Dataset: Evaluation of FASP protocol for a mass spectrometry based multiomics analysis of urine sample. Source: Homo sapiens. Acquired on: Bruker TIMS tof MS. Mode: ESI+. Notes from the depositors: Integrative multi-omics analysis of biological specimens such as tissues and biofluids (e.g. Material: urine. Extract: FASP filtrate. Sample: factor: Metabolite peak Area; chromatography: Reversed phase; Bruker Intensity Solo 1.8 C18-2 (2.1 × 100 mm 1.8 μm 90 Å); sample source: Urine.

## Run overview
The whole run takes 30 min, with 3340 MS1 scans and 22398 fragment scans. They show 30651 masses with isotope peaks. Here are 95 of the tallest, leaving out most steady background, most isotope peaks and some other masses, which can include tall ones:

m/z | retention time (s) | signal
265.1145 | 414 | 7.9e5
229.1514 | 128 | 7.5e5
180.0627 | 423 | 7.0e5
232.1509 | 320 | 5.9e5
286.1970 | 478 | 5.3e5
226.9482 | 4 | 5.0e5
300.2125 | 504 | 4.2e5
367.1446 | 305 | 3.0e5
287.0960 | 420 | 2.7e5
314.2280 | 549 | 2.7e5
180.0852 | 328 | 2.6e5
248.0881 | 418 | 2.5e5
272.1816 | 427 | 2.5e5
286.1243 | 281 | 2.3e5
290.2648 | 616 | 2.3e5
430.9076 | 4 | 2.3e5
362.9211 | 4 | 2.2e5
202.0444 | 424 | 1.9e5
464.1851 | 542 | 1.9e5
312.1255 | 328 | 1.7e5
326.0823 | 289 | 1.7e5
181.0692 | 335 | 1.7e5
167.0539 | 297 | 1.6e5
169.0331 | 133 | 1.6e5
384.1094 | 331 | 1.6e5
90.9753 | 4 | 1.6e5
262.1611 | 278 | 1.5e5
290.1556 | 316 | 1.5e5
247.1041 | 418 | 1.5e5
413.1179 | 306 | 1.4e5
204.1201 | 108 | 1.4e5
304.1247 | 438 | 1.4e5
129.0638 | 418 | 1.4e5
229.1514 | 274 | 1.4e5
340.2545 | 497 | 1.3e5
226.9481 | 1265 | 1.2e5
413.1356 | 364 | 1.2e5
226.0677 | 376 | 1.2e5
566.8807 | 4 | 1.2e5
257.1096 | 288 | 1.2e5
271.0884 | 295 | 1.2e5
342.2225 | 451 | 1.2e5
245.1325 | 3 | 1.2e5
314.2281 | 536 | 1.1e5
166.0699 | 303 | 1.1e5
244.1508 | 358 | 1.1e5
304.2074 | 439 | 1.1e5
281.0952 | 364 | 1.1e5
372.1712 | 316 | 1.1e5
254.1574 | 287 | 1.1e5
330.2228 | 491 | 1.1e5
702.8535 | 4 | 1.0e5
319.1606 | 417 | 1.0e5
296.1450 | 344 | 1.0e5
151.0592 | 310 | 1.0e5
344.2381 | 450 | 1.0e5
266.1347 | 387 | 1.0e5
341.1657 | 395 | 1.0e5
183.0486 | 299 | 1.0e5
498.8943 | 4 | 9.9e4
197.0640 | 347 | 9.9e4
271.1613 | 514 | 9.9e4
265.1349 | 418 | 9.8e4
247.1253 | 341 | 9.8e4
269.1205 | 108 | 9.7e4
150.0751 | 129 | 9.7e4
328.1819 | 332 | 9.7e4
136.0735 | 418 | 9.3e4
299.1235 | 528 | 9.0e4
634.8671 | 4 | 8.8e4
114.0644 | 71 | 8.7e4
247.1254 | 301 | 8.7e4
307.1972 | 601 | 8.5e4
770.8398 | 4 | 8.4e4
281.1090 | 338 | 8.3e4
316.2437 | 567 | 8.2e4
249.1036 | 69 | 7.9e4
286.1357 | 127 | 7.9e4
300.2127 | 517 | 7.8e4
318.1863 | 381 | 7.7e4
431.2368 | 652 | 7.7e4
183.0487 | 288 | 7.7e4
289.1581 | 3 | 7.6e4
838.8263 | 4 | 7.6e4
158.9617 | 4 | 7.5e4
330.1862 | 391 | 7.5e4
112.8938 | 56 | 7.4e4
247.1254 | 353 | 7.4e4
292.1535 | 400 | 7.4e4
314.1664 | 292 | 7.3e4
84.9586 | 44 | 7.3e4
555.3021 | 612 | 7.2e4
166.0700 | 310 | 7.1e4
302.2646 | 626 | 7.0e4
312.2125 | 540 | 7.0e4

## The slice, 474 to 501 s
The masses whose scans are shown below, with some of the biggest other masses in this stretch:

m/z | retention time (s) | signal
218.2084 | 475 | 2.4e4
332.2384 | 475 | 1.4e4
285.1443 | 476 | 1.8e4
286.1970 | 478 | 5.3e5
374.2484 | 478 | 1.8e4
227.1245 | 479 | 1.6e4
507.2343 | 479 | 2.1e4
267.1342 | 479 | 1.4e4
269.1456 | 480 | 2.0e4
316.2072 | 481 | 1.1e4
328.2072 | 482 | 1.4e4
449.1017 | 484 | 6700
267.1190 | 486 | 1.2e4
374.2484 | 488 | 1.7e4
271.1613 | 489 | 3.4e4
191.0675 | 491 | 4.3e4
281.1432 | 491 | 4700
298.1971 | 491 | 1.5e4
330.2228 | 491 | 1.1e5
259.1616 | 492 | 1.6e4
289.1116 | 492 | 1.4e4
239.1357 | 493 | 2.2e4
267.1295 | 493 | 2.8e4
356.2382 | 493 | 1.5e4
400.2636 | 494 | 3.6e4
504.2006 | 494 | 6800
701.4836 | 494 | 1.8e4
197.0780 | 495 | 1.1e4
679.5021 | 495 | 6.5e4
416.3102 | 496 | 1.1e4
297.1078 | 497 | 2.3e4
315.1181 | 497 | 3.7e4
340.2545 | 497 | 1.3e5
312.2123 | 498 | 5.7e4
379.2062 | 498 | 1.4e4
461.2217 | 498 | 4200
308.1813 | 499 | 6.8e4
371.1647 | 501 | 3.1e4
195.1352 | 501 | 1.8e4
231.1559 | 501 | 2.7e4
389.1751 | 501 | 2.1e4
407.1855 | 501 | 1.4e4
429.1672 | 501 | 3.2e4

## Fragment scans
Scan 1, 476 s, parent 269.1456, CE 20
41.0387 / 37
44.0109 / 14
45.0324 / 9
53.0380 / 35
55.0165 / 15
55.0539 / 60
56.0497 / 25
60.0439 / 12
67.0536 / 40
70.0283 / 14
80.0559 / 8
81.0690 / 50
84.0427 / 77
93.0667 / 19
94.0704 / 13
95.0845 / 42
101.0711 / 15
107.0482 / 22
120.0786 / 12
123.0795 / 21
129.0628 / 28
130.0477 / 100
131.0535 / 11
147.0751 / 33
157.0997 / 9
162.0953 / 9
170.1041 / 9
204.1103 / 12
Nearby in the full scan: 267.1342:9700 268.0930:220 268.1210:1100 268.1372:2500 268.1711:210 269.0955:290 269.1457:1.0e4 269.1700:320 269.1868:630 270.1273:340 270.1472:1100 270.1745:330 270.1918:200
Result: C13H21N2O4+; most likely C13H20N2O4 as [M+H]+. No structure assigned. Confidence 0.94. Class: Carboxylic acids and derivatives.
Peak formulas, by exact mass: 41.0387 = C3H5+ | 45.0324 = C2H5O+ | 53.0380 = C4H5+ | 55.0165 = C3H3O+ | 55.0539 = C4H7+ | 56.0497 = C3H6N+ | 60.0439 = C2H6NO+ | 67.0536 = C5H7+ | 70.0283 = C3H4NO+ loss of C10H17NO3 | 81.0690 = C6H9+ loss of C7H12N2O4 | 84.0427 = C4H6NO+ loss of C9H15NO3 | 93.0667 = C2H9N2O2+ loss of C11H12O2 | 95.0845 = C7H11+ loss of C6H10N2O4 | 101.0711 = C4H9N2O+ loss of C9H12O3 | 107.0482 = C7H7O+ loss of C6H14N2O3 | 120.0786 = C8H10N+ loss of C5H11NO4 | 123.0795 = C8H11O+ loss of C5H10N2O3 | 130.0477 = C5H8NO3+ loss of C8H13NO | 147.0751 = C5H11N2O3+ loss of C8H10O | 157.0997 = C12H13+

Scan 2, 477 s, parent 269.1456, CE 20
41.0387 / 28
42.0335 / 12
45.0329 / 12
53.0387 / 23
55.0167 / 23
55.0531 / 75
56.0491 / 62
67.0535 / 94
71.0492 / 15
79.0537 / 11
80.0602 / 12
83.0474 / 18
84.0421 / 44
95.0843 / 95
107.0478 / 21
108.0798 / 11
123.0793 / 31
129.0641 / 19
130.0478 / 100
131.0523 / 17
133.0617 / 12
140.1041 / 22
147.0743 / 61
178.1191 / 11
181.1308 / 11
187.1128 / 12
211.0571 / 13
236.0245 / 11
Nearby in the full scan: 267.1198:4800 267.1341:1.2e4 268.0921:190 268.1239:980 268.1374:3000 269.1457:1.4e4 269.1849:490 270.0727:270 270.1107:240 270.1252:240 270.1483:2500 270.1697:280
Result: C13H21N2O4+; most likely C13H20N2O4 as [M+H]+. No structure assigned. Confidence 0.94. Class: Carboxylic acids and derivatives.
Peak formulas, by exact mass: 41.0387 = C3H5+ | 42.0335 = C2H4N+ | 45.0329 = C2H5O+ | 53.0387 = C4H5+ | 55.0167 = C3H3O+ | 55.0531 = C4H7+ | 56.0491 = C3H6N+ | 67.0535 = C5H7+ | 71.0492 = C4H7O+ loss of C9H14N2O3 | 79.0537 = C6H7+ loss of C7H14N2O4 | 83.0474 = C5H7O+ loss of C8H14N2O3 | 84.0421 = C4H6NO+ loss of C9H15NO3 | 95.0843 = C7H11+ loss of C6H10N2O4 | 107.0478 = C7H7O+ loss of C6H14N2O3 | 108.0798 = C7H10N+ loss of C6H11NO4 | 123.0793 = C8H11O+ loss of C5H10N2O3 | 129.0641 = C5H9N2O2+ loss of C8H12O2 | 130.0478 = C5H8NO3+ loss of C8H13NO | 133.0617 = C4H9N2O3+ loss of C9H12O | 147.0743 = C5H11N2O3+ loss of C8H10O | 181.1308 = C10H17N2O+ loss of C3H4O3

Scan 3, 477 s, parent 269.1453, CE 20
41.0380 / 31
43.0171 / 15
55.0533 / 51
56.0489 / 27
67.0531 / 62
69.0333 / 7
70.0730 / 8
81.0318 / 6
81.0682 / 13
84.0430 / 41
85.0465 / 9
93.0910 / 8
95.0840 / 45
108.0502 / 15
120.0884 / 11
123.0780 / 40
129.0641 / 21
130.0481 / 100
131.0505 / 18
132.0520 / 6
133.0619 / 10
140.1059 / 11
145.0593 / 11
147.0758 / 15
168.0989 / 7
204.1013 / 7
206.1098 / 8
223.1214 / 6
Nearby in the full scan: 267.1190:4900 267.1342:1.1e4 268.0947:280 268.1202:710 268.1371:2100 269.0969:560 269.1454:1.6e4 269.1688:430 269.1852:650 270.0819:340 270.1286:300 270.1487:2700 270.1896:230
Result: Ion formula probably C13H21N2O4+. Confidence 0.60. Class: Carboxylic acids and derivatives.
Peak formulas, by exact mass: 41.0380 = C3H5+ | 43.0171 = C2H3O+ | 55.0533 = C4H7+ | 56.0489 = C3H6N+ | 67.0531 = C5H7+ | 69.0333 = C4H5O+ | 81.0318 = C5H5O+ loss of C8H16N2O3 | 81.0682 = C6H9+ loss of C7H12N2O4 | 84.0430 = C4H6NO+ loss of C9H15NO3 | 95.0840 = C7H11+ loss of C6H10N2O4 | 123.0780 = C8H11O+ loss of C5H10N2O3 | 129.0641 = C5H9N2O2+ loss of C8H12O2 | 130.0481 = C5H8NO3+ loss of C8H13NO | 133.0619 = C4H9N2O3+ loss of C9H12O | 140.1059 = C8H14NO+ loss of C5H7NO3 | 145.0593 = C5H9N2O3+ loss of C8H12O | 147.0758 = C5H11N2O3+ loss of C8H10O | 204.1013 = C12H14NO2+

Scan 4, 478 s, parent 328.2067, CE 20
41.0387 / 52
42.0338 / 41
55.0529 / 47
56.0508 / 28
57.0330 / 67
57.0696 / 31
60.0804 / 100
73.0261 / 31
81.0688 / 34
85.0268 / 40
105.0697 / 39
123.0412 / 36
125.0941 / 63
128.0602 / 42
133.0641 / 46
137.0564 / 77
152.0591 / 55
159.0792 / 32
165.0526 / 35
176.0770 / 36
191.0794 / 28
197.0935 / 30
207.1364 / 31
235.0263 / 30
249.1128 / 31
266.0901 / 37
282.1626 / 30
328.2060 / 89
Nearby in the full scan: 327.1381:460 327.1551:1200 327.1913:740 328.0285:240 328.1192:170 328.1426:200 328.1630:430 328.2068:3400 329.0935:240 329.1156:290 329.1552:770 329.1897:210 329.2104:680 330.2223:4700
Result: The ion is C17H30NO5+. This scan alone may not settle the call. Confidence 0.93.
Peak formulas, by exact mass: 41.0387 = C3H5+ | 42.0338 = C2H4N+ | 55.0529 = C4H7+ | 56.0508 = C3H6N+ | 57.0330 = C3H5O+ | 57.0696 = C4H9+ | 60.0804 = C3H10N+ | 81.0688 = C6H9+ | 85.0268 = C4H5O2+ | 105.0697 = C8H9+ | 125.0941 = C8H13O+ | 133.0641 = C9H9O+ | 159.0792 = C11H11O+ | 165.0526 = C9H9O3+ | 197.0935 = C14H13O+ | 207.1364 = C13H19O2+ loss of C4H11NO3

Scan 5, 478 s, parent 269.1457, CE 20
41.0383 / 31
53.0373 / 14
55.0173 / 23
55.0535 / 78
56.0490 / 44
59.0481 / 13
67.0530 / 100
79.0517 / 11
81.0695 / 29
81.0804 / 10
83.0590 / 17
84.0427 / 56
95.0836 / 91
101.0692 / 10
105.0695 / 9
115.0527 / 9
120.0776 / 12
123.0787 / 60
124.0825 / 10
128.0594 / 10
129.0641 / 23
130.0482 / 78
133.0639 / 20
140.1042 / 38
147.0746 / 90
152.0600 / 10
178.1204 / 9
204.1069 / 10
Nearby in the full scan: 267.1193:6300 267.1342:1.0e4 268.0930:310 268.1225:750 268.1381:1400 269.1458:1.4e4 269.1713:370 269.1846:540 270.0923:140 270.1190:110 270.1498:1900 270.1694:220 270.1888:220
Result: C13H21N2O4+; most likely C13H20N2O4 as [M+H]+. No structure assigned. Confidence 0.84. Class: Carboxylic acids and derivatives.
Peak formulas, by exact mass: 41.0383 = C3H5+ | 53.0373 = C4H5+ | 55.0173 = C3H3O+ | 55.0535 = C4H7+ | 56.0490 = C3H6N+ | 59.0481 = C3H7O+ | 67.0530 = C5H7+ | 81.0695 = C6H9+ loss of C7H12N2O4 | 83.0590 = C4H7N2+ loss of C9H14O4 | 84.0427 = C4H6NO+ loss of C9H15NO3 | 95.0836 = C7H11+ loss of C6H10N2O4 | 101.0692 = C4H9N2O+ loss of C9H12O3 | 105.0695 = C8H9+ loss of C5H12N2O4 | 115.0527 = C9H7+ | 123.0787 = C8H11O+ loss of C5H10N2O3 | 129.0641 = C5H9N2O2+ loss of C8H12O2 | 130.0482 = C5H8NO3+ loss of C8H13NO | 133.0639 = C9H9O+ loss of C4H12N2O3 | 147.0746 = C5H11N2O3+ loss of C8H10O | 178.1204 = C11H16NO+ loss of C2H5NO3

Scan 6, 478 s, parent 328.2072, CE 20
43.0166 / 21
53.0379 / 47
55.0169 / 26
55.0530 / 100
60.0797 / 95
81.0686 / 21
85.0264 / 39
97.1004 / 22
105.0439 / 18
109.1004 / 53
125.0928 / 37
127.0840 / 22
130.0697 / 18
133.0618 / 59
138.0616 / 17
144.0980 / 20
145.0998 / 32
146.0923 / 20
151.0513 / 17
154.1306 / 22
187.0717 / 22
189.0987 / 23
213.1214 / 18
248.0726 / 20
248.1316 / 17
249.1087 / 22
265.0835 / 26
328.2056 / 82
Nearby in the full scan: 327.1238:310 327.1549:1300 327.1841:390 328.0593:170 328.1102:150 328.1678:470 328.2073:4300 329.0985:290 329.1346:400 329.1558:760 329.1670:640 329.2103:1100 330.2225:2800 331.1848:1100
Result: Low-mass fragments fit 97.1004 C7H13+, 60.0797 C3H10N+, 55.0530 C4H7+, 55.0169 C3H3O+, 43.0166 C2H3O+.

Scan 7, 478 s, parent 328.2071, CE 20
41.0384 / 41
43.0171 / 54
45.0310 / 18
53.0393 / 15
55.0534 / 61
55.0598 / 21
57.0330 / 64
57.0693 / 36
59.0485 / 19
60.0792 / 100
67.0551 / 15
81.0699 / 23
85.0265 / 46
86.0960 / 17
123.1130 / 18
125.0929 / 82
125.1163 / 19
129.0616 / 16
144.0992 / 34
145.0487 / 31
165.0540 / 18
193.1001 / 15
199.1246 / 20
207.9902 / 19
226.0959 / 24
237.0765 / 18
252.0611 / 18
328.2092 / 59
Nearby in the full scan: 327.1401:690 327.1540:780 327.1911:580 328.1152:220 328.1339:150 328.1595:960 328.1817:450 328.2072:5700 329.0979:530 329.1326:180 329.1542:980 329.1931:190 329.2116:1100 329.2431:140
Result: The ion is C17H30NO5+. This scan alone may not settle the call. Confidence 0.97.
Peak formulas, by exact mass: 41.0384 = C3H5+ | 43.0171 = C2H3O+ | 53.0393 = C4H5+ | 55.0534 = C4H7+ | 57.0330 = C3H5O+ | 57.0693 = C4H9+ | 59.0485 = C3H7O+ | 60.0792 = C3H10N+ | 67.0551 = C5H7+ | 81.0699 = C6H9+ | 85.0265 = C4H5O2+ | 86.0960 = C5H12N+ | 145.0487 = C6H9O4+ loss of C11H21NO | 165.0540 = C9H9O3+ | 328.2092 = C17H30NO5+ (precursor)

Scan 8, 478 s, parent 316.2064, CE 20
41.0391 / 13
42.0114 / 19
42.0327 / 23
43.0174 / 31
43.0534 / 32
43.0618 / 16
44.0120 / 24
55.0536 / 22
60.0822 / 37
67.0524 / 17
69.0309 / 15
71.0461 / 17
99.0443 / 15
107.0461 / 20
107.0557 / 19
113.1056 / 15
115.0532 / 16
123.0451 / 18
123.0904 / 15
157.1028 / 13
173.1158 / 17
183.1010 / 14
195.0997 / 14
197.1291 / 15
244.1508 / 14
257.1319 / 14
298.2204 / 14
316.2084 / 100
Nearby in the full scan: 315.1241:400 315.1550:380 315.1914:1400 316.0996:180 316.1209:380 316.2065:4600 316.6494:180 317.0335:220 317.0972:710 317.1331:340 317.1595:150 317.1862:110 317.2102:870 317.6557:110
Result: Ion formula probably C16H30NO5+. This scan alone may not settle the call. Confidence 0.74.
Peak formulas, by exact mass: 41.0391 = C3H5+ | 42.0327 = C2H4N+ | 43.0174 = C2H3O+ | 43.0534 = C3H7+ | 44.0120 = CH2NO+ | 55.0536 = C4H7+ | 60.0822 = C3H10N+ | 67.0524 = C5H7+ | 99.0443 = C5H7O2+ | 115.0532 = C9H7+ | 123.0451 = C7H7O2+ | 173.1158 = C9H17O3+ loss of C7H13NO2 | 183.1010 = C10H15O3+ loss of C6H15NO2 | 244.1508 = C12H22NO4+ loss of C4H8O | 316.2084 = C16H30NO5+ (precursor)

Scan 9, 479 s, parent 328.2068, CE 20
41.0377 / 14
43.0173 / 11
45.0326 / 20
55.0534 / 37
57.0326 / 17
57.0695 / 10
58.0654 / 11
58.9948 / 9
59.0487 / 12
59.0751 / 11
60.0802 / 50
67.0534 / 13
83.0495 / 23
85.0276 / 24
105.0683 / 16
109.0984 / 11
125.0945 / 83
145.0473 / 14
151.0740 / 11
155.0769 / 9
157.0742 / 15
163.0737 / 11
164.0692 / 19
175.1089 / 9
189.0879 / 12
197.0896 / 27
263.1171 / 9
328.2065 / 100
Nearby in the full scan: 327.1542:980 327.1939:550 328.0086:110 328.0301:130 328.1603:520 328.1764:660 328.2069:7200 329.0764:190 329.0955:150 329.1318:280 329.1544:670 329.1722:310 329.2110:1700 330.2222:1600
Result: The ion is C17H30NO5+. This scan alone may not settle the call. Confidence 0.97.
Peak formulas, by exact mass: 41.0377 = C3H5+ | 43.0173 = C2H3O+ | 45.0326 = C2H5O+ | 55.0534 = C4H7+ | 57.0326 = C3H5O+ | 57.0695 = C4H9+ | 58.0654 = C3H8N+ | 59.0487 = C3H7O+ | 60.0802 = C3H10N+ | 67.0534 = C5H7+ | 83.0495 = C5H7O+ | 85.0276 = C4H5O2+ | 105.0683 = C8H9+ | 125.0945 = C8H13O+ | 145.0473 = C6H9O4+ loss of C11H21NO | 151.0740 = C9H11O2+ loss of C8H19NO3 | 163.0737 = C10H11O2+ | 164.0692 = C9H10NO2+ | 175.1089 = C12H15O+ | 328.2065 = C17H30NO5+ (precursor)

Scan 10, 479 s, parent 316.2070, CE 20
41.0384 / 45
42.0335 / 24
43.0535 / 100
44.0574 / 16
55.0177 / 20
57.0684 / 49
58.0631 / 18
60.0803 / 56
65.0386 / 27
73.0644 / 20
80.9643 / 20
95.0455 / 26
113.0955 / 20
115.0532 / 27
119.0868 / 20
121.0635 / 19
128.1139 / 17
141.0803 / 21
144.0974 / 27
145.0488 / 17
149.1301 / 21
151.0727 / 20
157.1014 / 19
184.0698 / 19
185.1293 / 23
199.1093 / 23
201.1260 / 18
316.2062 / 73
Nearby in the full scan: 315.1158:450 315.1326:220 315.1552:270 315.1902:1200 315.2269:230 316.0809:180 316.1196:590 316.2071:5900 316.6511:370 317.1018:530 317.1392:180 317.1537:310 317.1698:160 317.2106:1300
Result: Ion formula probably C16H30NO5+. This scan alone may not settle the call. Confidence 0.71.
Peak formulas, by exact mass: 41.0384 = C3H5+ | 42.0335 = C2H4N+ | 43.0535 = C3H7+ | 55.0177 = C3H3O+ | 57.0684 = C4H9+ | 58.0631 = C3H8N+ | 60.0803 = C3H10N+ | 65.0386 = C5H5+ | 73.0644 = C4H9O+ | 113.0955 = C7H13O+ | 115.0532 = C9H7+ | 119.0868 = C9H11+ | 121.0635 = C8H9O+ | 145.0488 = C6H9O4+ loss of C10H21NO | 149.1301 = C11H17+ loss of C5H13NO5 | 151.0727 = C9H11O2+ | 157.1014 = C12H13+ | 199.1093 = C14H15O+ | 201.1260 = C14H17O+

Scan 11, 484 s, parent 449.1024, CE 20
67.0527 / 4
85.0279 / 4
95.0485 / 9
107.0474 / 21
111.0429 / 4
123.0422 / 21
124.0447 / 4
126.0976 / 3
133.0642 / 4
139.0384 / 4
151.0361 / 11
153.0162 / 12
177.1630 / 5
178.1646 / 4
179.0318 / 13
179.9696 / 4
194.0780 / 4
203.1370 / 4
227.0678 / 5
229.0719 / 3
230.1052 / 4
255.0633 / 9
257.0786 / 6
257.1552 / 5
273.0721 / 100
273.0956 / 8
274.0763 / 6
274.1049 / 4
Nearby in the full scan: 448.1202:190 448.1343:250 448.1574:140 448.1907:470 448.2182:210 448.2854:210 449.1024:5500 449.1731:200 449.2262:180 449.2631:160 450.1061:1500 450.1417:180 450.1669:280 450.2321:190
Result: The ion is C21H21O11+. Confidence 0.99.
Peak formulas, by exact mass: 95.0485 = C6H7O+ | 107.0474 = C7H7O+ | 123.0422 = C7H7O2+ | 133.0642 = C9H9O+ | 153.0162 = C7H5O4+ | 179.0318 = C9H7O4+ | 227.0678 = C14H11O3+ | 255.0633 = C15H11O4+ loss of C6H10O7 | 257.0786 = C15H13O4+ loss of C6H8O7 | 273.0721 = C15H13O5+ loss of C6H8O6

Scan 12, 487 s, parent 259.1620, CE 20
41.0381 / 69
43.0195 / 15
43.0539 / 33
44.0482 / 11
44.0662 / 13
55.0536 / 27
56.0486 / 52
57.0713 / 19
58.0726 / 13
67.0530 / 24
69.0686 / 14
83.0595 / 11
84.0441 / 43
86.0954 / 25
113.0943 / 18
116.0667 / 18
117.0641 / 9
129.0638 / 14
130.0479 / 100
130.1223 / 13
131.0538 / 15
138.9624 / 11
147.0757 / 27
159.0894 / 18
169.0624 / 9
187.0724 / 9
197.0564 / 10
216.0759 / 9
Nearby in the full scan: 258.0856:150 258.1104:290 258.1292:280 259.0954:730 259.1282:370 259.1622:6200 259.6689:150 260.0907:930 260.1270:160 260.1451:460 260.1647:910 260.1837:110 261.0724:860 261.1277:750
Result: C12H23N2O4+; most likely C12H22N2O4 as [M+H]+. No structure assigned. Confidence 0.94.
Peak formulas, by exact mass: 41.0381 = C3H5+ | 43.0195 = C2H3O+ | 43.0539 = C3H7+ | 44.0482 = C2H6N+ | 55.0536 = C4H7+ | 56.0486 = C3H6N+ | 57.0713 = C4H9+ | 67.0530 = C5H7+ loss of C7H16N2O4 | 69.0686 = C5H9+ loss of C7H14N2O4 | 83.0595 = C4H7N2+ loss of C8H16O4 | 84.0441 = C4H6NO+ loss of C8H17NO3 | 86.0954 = C5H12N+ loss of C7H11NO4 | 113.0943 = C7H13O+ loss of C5H10N2O3 | 117.0641 = C4H9N2O2+ loss of C8H14O2 | 129.0638 = C5H9N2O2+ loss of C7H14O2 | 130.0479 = C5H8NO3+ loss of C7H15NO | 130.1223 = C7H16NO+ loss of C5H7NO3 | 147.0757 = C5H11N2O3+ loss of C7H12O | 159.0894 = C10H11N2+ | 187.0724 = C7H11N2O4+ loss of C5H12
Chance of each structure for C12H22N2O4 [M+H]+: Gln-C7:0, CCCCCCC(=O)NC(CCC(N)=O)C(=O)O: 0.07 | 4-methylhexanoylglutamine, CCC(C)CCC(=O)NC(CCC(N)=O)C(=O)O: 0.03 | none of these: 0.90

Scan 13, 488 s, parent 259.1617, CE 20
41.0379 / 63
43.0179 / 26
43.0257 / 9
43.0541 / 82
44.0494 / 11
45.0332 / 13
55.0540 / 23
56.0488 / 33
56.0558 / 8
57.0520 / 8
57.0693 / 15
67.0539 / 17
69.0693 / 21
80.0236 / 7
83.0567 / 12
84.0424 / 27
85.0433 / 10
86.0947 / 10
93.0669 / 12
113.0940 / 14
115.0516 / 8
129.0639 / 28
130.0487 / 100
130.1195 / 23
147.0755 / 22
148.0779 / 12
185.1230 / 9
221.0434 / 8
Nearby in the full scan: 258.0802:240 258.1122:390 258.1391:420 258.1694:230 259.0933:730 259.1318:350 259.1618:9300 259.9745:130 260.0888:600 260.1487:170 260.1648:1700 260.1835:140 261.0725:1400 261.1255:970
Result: C12H23N2O4+; most likely C12H22N2O4 as [M+H]+. No structure assigned. Confidence 0.95. Class: Carboxylic acids and derivatives.
Peak formulas, by exact mass: 41.0379 = C3H5+ | 43.0179 = C2H3O+ | 43.0541 = C3H7+ | 44.0494 = C2H6N+ | 45.0332 = C2H5O+ | 55.0540 = C4H7+ | 56.0488 = C3H6N+ | 57.0693 = C4H9+ | 67.0539 = C5H7+ loss of C7H16N2O4 | 69.0693 = C5H9+ loss of C7H14N2O4 | 84.0424 = C4H6NO+ loss of C8H17NO3 | 86.0947 = C5H12N+ loss of C7H11NO4 | 93.0669 = C2H9N2O2+ loss of C10H14O2 | 113.0940 = C7H13O+ loss of C5H10N2O3 | 129.0639 = C5H9N2O2+ loss of C7H14O2 | 130.0487 = C5H8NO3+ loss of C7H15NO | 147.0755 = C5H11N2O3+ loss of C7H12O
Chance of each structure for C12H22N2O4 [M+H]+: Gln-C7:0, CCCCCCC(=O)NC(CCC(N)=O)C(=O)O: 0.07 | 4-methylhexanoylglutamine, CCC(C)CCC(=O)NC(CCC(N)=O)C(=O)O: 0.03 | none of these: 0.90

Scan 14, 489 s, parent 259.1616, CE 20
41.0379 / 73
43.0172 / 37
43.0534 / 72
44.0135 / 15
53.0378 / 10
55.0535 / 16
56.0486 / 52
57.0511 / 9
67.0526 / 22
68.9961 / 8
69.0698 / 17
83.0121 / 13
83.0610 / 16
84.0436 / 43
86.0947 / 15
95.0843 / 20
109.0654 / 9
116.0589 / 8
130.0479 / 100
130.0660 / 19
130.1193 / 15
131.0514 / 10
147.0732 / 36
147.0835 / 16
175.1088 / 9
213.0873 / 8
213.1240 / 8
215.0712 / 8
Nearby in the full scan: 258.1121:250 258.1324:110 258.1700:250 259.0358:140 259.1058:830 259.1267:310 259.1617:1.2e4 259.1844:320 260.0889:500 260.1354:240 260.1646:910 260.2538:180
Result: C12H23N2O4+; most likely C12H22N2O4 as [M+H]+. No structure assigned. Confidence 0.95. Class: Carboxylic acids and derivatives.
Peak formulas, by exact mass: 41.0379 = C3H5+ | 43.0172 = C2H3O+ | 43.0534 = C3H7+ | 44.0135 = CH2NO+ | 53.0378 = C4H5+ | 55.0535 = C4H7+ | 56.0486 = C3H6N+ | 67.0526 = C5H7+ loss of C7H16N2O4 | 68.9961 = C3HO2+ loss of C9H22N2O2 | 69.0698 = C5H9+ loss of C7H14N2O4 | 83.0121 = C4H3O2+ loss of C8H20N2O2 | 83.0610 = C4H7N2+ loss of C8H16O4 | 84.0436 = C4H6NO+ loss of C8H17NO3 | 86.0947 = C5H12N+ loss of C7H11NO4 | 95.0843 = C7H11+ loss of C5H12N2O4 | 109.0654 = C7H9O+ loss of C5H14N2O3 | 130.0479 = C5H8NO3+ loss of C7H15NO | 130.0660 = C9H8N+ | 213.1240 = C10H17N2O3+ loss of C2H6O
Chance of each structure for C12H22N2O4 [M+H]+: Gln-C7:0, CCCCCCC(=O)NC(CCC(N)=O)C(=O)O: 0.07 | 4-methylhexanoylglutamine, CCC(C)CCC(=O)NC(CCC(N)=O)C(=O)O: 0.03 | none of these: 0.90

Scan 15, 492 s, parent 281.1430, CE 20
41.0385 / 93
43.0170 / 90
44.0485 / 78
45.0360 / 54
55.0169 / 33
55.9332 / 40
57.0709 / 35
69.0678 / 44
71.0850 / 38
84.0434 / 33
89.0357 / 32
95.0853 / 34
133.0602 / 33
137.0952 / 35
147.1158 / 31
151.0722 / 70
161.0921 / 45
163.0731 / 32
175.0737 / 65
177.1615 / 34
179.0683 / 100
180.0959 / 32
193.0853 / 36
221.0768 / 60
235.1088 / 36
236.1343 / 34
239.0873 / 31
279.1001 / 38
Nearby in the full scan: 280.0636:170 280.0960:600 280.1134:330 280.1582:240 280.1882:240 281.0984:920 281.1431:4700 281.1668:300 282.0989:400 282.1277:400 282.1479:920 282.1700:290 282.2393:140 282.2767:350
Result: C12H22N2NaO4+; most likely C12H22N2O4 as [M+Na]+. No structure assigned. This ion alone may not settle the call. Confidence 0.78.
Peak formulas, by exact mass: 41.0385 = C3H5+ | 43.0170 = C2H3O+ | 44.0485 = C2H6N+ | 57.0709 = C4H9+ | 69.0678 = C5H9+ | 71.0850 = C5H11+ | 95.0853 = C7H11+ loss of C5H11N2NaO4 | 137.0952 = C9H13O+ loss of C3H9N2NaO3 | 147.1158 = C11H15+ | 193.0853 = C11H13O3+ | 221.0768 = C10H14NaO4+ loss of C2H8N2

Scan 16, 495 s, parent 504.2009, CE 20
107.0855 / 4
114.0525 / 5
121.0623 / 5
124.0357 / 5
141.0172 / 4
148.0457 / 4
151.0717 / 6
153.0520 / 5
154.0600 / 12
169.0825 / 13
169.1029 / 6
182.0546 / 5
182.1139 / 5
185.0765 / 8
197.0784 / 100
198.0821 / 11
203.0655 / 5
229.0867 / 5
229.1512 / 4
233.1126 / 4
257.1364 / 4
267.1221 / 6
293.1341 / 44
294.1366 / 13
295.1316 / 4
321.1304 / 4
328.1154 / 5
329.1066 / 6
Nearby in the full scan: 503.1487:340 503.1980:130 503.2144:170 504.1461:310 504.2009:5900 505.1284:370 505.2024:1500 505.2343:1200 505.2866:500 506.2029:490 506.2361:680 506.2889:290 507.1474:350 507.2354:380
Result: C22H34NO12+; most likely C22H30O12 as [M+NH4]+. No structure assigned. This scan alone may not settle the call. Confidence 0.92.
Peak formulas, by exact mass: 107.0855 = C8H11+ | 121.0623 = C8H9O+ | 153.0520 = C8H9O3+ | 197.0784 = C10H13O4+ | 229.0867 = C14H13O3+ | 267.1221 = C14H19O5+ | 293.1341 = C16H21O5+ | 295.1316 = C19H19O3+ | 321.1304 = C17H21O6+ loss of C5H13NO6 | 329.1066 = C11H21O11+ loss of C11H13NO

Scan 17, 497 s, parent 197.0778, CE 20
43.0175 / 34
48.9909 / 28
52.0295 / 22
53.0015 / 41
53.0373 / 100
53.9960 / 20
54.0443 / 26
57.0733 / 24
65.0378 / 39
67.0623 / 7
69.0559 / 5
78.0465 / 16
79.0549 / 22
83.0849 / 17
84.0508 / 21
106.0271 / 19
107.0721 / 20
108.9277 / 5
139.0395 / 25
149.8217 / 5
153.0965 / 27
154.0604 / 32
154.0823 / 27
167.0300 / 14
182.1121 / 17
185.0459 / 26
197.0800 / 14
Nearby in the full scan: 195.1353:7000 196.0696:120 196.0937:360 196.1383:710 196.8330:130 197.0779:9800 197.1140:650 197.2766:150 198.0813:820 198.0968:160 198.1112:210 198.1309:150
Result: Appears at about the same time as scan 16, whose fragments include this mass, so it may be a piece formed before the scan. Without that clue: Ion formula probably C10H13O4+. This scan alone may not settle the call. Confidence 0.87.
Peak formulas, by exact mass: 43.0175 = C2H3O+ loss of C8H10O3 | 53.0015 = C3HO+ loss of C7H12O3 | 53.0373 = C4H5+ loss of C6H8O4 | 65.0378 = C5H5+ loss of C5H8O4 | 79.0549 = C6H7+ loss of C4H6O4 | 83.0849 = C6H11+ loss of C4H2O4 | 139.0395 = C7H7O3+ loss of C3H6O | 197.0800 = C10H13O4+ (precursor)

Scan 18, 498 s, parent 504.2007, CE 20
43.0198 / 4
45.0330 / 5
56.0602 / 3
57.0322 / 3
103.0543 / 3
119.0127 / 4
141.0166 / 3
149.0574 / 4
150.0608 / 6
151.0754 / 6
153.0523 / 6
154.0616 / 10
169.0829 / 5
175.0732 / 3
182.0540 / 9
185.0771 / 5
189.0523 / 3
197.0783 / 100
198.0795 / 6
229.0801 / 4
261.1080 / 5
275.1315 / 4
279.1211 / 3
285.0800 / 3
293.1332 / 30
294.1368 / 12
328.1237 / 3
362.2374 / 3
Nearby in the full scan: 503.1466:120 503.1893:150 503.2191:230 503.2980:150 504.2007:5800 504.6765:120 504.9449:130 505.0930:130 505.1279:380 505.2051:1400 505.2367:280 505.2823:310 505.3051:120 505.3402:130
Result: C22H34NO12+; most likely C22H30O12 as [M+NH4]+. No structure assigned. Confidence 0.92.
Peak formulas, by exact mass: 45.0330 = C2H5O+ | 151.0754 = C9H11O2+ | 153.0523 = C8H9O3+ | 197.0783 = C10H13O4+ | 261.1080 = C15H17O4+

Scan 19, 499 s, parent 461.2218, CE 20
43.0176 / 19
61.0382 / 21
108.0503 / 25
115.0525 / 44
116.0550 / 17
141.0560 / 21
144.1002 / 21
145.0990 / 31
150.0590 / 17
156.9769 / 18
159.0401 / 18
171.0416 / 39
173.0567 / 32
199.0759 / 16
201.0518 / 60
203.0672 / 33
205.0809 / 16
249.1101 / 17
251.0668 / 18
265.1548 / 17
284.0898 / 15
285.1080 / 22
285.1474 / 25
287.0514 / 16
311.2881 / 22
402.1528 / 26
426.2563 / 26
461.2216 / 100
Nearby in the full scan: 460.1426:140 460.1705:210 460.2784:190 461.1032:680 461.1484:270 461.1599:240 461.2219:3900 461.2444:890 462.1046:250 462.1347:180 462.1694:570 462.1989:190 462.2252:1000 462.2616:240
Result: Precursor loses C3H9N to 402.1528. Low-mass fragments fit 43.0176 C2H3O+.

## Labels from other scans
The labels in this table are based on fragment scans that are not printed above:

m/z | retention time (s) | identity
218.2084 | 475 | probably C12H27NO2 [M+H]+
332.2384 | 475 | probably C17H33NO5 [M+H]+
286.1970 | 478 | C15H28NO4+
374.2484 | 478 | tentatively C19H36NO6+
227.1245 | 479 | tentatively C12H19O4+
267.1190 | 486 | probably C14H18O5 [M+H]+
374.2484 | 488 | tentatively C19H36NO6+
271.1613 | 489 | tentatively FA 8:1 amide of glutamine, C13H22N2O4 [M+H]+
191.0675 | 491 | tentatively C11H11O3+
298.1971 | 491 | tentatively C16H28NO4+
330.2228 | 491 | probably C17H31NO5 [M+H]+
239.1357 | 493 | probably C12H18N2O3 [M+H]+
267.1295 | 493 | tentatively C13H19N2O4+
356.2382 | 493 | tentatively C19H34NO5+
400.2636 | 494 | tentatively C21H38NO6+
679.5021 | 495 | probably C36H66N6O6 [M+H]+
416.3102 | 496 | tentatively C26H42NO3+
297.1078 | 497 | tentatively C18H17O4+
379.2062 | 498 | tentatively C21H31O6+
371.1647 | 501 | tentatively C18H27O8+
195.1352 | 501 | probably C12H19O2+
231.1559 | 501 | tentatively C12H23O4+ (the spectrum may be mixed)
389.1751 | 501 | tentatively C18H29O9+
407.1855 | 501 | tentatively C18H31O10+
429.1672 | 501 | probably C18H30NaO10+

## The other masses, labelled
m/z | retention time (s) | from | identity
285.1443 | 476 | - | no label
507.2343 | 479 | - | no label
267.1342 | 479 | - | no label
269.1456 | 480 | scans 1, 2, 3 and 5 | probably C13H20N2O4 [M+H]+
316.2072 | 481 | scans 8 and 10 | tentatively C16H30NO5+
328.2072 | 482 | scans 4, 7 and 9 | probably C17H30NO5+
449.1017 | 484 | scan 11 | C21H21O11+
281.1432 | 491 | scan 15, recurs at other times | probably C12H22N2O4 [M+Na]+ (perhaps background, or a peak's tail)
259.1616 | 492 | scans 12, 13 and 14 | probably C12H22N2O4 [M+H]+
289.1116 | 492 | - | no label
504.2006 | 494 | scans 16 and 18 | probably C22H30O12 [M+NH4]+
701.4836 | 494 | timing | probably [M+Na]+ of the molecule that gives 679.5021 (C36H66N6O6)
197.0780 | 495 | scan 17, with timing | C10H13O4+, probably an in-source fragment of the molecule that gives 504.2006 (C22H30O12)
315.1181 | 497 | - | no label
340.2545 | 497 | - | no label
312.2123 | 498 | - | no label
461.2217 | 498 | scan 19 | no label
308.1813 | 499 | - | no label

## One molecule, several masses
- At 494 s, 2 masses probably come from one molecule, C22H30O12: 504.2006 [M+NH4]+ and 197.0780 fragment.
- At 495 s, 2 masses probably come from one molecule, C36H66N6O6: 679.5021 [M+H]+ and 701.4836 [M+Na]+.